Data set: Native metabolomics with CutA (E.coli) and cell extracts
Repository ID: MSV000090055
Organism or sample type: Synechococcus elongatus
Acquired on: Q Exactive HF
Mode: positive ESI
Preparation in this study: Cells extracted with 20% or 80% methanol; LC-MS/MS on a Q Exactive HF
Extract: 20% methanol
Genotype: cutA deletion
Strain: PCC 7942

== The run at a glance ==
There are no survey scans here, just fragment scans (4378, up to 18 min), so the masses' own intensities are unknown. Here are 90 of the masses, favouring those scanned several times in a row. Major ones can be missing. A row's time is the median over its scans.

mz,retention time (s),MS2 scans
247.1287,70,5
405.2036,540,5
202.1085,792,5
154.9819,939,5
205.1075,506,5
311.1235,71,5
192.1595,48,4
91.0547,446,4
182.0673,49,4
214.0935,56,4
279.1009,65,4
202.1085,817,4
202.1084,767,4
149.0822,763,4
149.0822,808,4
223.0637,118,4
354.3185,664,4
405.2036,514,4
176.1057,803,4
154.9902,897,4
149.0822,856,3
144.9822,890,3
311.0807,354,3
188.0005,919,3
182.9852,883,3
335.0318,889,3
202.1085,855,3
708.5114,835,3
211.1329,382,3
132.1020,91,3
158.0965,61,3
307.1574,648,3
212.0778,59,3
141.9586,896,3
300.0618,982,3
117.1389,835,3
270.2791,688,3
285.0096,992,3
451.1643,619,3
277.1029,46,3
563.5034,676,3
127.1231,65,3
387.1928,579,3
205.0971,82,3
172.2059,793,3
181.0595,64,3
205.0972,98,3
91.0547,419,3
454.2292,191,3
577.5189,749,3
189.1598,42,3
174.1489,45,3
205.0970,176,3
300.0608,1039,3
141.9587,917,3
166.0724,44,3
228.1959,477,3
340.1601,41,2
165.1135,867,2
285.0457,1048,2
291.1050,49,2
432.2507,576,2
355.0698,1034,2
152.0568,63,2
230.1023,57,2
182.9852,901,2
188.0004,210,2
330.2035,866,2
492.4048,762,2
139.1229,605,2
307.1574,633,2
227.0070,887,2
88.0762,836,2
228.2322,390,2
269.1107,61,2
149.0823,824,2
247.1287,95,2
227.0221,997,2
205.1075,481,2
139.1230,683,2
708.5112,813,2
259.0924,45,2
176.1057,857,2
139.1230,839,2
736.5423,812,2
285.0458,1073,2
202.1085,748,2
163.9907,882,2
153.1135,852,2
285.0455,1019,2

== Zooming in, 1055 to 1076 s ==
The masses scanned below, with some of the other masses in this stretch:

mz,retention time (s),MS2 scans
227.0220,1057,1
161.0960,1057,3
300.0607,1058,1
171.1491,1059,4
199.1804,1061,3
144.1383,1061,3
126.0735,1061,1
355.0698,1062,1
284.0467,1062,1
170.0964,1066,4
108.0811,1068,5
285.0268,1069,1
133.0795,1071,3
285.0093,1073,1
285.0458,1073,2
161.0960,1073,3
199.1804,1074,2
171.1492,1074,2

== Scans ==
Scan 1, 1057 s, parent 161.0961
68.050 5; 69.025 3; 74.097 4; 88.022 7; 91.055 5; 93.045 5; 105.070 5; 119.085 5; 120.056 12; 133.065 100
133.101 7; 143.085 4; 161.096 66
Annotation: Composition C11H13O+; not identified further.
Chance of each structure for C11H14O2 [M+H-H2O]+: 3-(4-ethylphenyl)propanoic Acid, CCc1ccc(CCC(=O)O)cc1, p=12%; Ethyl 3-phenylpropionate, CCOC(=O)CCc1ccccc1, p=6%; other, p=82%
Annotated peaks: 161.096 precursor; 133.101 C10H13+; 133.065 C9H9O+; 119.085 C9H11+; 105.070 C8H9+; 91.055 C7H7+

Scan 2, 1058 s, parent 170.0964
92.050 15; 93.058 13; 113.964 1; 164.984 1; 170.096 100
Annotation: Composition C12H12N+; not identified further.
Annotated peaks: 170.096 precursor; 93.058 C6H7N+•; 92.050 C6H6N+

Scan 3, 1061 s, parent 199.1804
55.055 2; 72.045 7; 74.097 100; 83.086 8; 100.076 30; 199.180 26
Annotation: C11H23N2O+; most likely C11H22N2O as [M+H]+. No structure assigned.
Chance of each structure for C11H22N2O [M+H]+: 3-cyclohexyl-1,1-diethylurea, CCN(CC)C(=O)NC1CCCCC1, p=20%; other, p=80%
Annotated peaks: 199.180 precursor; 100.076 C5H10NO+; 83.086 C6H11+; 74.097 C4H12N+; 72.045 C3H6NO+

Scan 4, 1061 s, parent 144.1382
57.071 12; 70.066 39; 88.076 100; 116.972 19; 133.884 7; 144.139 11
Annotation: C8H18NO+; most likely C8H17NO as [M+H]+. No structure assigned.
Annotated peaks: 144.139 precursor; 88.076 C4H10NO+; 70.066 C4H8N+; 57.071 C4H9+

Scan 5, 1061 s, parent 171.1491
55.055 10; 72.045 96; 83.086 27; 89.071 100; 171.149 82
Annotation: C9H19N2O+; most likely C9H18N2O as [M+H]+. No structure assigned.
Chance of each structure for C9H18N2O [M+H]+: 3-Cyclohexyl-1,1-dimethylurea, CN(C)C(=O)NC1CCCCC1, p=28%; other, p=72%
Annotated peaks: 171.149 precursor; 89.071 C3H9N2O+; 83.086 C6H11+; 72.045 C3H6NO+; 55.055 C4H7+

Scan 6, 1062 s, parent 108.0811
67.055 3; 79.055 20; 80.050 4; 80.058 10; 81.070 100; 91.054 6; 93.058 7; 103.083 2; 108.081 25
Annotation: Composition C7H10N+; not identified further.
Annotated peaks: 108.081 precursor; 91.054 C7H7+; 81.070 C6H9+; 79.055 C6H7+

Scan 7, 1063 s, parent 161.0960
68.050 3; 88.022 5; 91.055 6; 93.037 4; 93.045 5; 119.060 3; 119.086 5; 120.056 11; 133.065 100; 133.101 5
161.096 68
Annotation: Composition C11H13O+; not identified further.
Chance of each structure for C11H14O2 [M+H-H2O]+: 3-(4-ethylphenyl)propanoic Acid, CCc1ccc(CCC(=O)O)cc1, p=12%; Ethyl 3-phenylpropionate, CCOC(=O)CCc1ccccc1, p=6%; other, p=82%
Annotated peaks: 161.096 precursor; 133.101 C10H13+; 133.065 C9H9O+; 119.086 C9H11+; 91.055 C7H7+

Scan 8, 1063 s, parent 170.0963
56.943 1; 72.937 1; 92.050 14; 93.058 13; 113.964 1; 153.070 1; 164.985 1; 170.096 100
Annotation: Composition C12H12N+; not identified further. Likely class: Benzene and substituted derivatives.
Annotated peaks: 170.096 precursor; 153.070 C12H9+; 93.058 C6H7N+•; 92.050 C6H6N+

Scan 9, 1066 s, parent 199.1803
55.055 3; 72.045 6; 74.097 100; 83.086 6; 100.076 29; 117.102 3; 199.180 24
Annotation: C11H23N2O+; most likely C11H22N2O as [M+H]+. No structure assigned.
Chance of each structure for C11H22N2O [M+H]+: 3-cyclohexyl-1,1-diethylurea, CCN(CC)C(=O)NC1CCCCC1, p=20%; other, p=80%
Annotated peaks: 199.180 precursor; 100.076 C5H10NO+; 83.086 C6H11+; 74.097 C4H12N+; 72.045 C3H6NO+

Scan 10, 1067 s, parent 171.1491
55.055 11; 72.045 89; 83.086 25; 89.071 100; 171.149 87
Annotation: C9H19N2O+; most likely C9H18N2O as [M+H]+. No structure assigned.
Chance of each structure for C9H18N2O [M+H]+: 3-Cyclohexyl-1,1-dimethylurea, CN(C)C(=O)NC1CCCCC1, p=28%; other, p=72%
Annotated peaks: 171.149 precursor; 89.071 C3H9N2O+; 83.086 C6H11+; 72.045 C3H6NO+; 55.055 C4H7+

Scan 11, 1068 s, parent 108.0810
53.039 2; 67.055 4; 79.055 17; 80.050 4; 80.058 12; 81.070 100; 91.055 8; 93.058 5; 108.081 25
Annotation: Composition C7H10N+; not identified further.
Annotated peaks: 108.081 precursor; 91.055 C7H7+; 81.070 C6H9+; 79.055 C6H7+; 67.055 C5H7+

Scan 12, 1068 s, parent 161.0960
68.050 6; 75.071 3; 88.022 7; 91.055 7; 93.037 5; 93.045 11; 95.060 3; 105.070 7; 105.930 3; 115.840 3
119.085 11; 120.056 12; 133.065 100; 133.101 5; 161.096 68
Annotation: Composition C11H13O+; not identified further.
Chance of each structure for C11H14O2 [M+H-H2O]+: 3-(4-ethylphenyl)propanoic Acid, CCc1ccc(CCC(=O)O)cc1, p=12%; Ethyl 3-phenylpropionate, CCOC(=O)CCc1ccccc1, p=6%; other, p=82%
Annotated peaks: 161.096 precursor; 133.101 C10H13+; 133.065 C9H9O+; 119.085 C9H11+; 105.070 C8H9+; 91.055 C7H7+

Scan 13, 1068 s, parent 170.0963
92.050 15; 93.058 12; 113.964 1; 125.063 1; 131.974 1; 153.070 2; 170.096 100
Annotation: Composition C12H12N+; not identified further. Likely class: Benzene and substituted derivatives.
Annotated peaks: 170.096 precursor; 153.070 C12H9+; 93.058 C6H7N+•; 92.050 C6H6N+

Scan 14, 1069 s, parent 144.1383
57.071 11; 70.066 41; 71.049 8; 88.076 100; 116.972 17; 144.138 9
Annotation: C8H18NO+; most likely C8H17NO as [M+H]+. No structure assigned.
Annotated peaks: 144.138 precursor; 88.076 C4H10NO+; 71.049 C4H7O+; 70.066 C4H8N+; 57.071 C4H9+

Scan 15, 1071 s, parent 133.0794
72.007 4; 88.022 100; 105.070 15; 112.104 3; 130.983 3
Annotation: C5H13N2S+; most likely C5H12N2S as [M+H]+. No structure assigned.
Chance of each structure for C5H12N2S [M+H]+: Tetramethylthiourea, CN(C)C(=S)N(C)C, p=37%; N,N'-Diethylthiourea, CCNC(=S)NCC, p=19%; 3-ethyl-1,1-dimethylthiourea, CCNC(=S)N(C)C, p=5%; other, p=39%
Annotated peaks: 88.022 C3H6NS+

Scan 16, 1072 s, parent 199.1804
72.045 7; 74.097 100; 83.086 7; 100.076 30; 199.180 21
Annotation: C11H23N2O+; most likely C11H22N2O as [M+H]+. No structure assigned. Likely class: Organic carbonic acids and derivatives.
Chance of each structure for C11H22N2O [M+H]+: 3-cyclohexyl-1,1-diethylurea, CCN(CC)C(=O)NC1CCCCC1, p=20%; other, p=80%
Annotated peaks: 199.180 precursor; 100.076 C5H10NO+; 83.086 C6H11+; 74.097 C4H12N+; 72.045 C3H6NO+

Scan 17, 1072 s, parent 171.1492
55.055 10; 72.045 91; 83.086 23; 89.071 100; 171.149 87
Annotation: C9H19N2O+; most likely C9H18N2O as [M+H]+. No structure assigned.
Chance of each structure for C9H18N2O [M+H]+: 3-Cyclohexyl-1,1-dimethylurea, CN(C)C(=O)NC1CCCCC1, p=28%; other, p=72%
Annotated peaks: 171.149 precursor; 89.071 C3H9N2O+; 83.086 C6H11+; 72.045 C3H6NO+; 55.055 C4H7+

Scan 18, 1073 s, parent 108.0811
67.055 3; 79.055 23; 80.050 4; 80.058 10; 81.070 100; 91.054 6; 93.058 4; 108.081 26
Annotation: Composition C7H10N+; not identified further.
Annotated peaks: 108.081 precursor; 91.054 C7H7+; 81.070 C6H9+; 79.055 C6H7+

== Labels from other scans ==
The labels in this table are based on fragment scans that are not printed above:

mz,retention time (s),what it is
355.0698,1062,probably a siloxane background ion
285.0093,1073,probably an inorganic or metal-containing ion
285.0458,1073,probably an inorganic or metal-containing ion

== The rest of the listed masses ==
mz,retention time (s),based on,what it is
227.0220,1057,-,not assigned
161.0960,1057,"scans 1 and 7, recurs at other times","C11H13O+ (perhaps background, or a peak's tail)"
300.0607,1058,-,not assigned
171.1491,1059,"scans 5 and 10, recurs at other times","probably C9H18N2O [M+H]+ (perhaps background, or a peak's tail)"
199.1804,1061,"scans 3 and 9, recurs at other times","probably C11H22N2O [M+H]+ (perhaps background, or a peak's tail)"
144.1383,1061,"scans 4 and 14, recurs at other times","probably C8H17NO [M+H]+ (perhaps background, or a peak's tail)"
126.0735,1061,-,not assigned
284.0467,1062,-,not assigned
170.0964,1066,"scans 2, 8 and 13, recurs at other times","C12H12N+ (perhaps background, or a peak's tail)"
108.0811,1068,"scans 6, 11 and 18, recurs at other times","C7H10N+ (perhaps background, or a peak's tail)"
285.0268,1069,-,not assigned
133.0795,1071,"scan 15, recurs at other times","probably C5H12N2S [M+H]+ (perhaps background, or a peak's tail)"
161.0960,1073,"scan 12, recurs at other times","C11H13O+ (perhaps background, or a peak's tail)"
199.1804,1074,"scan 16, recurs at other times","probably C11H22N2O [M+H]+ (perhaps background, or a peak's tail)"
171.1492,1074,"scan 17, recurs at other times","probably C9H18N2O [M+H]+ (perhaps background, or a peak's tail)"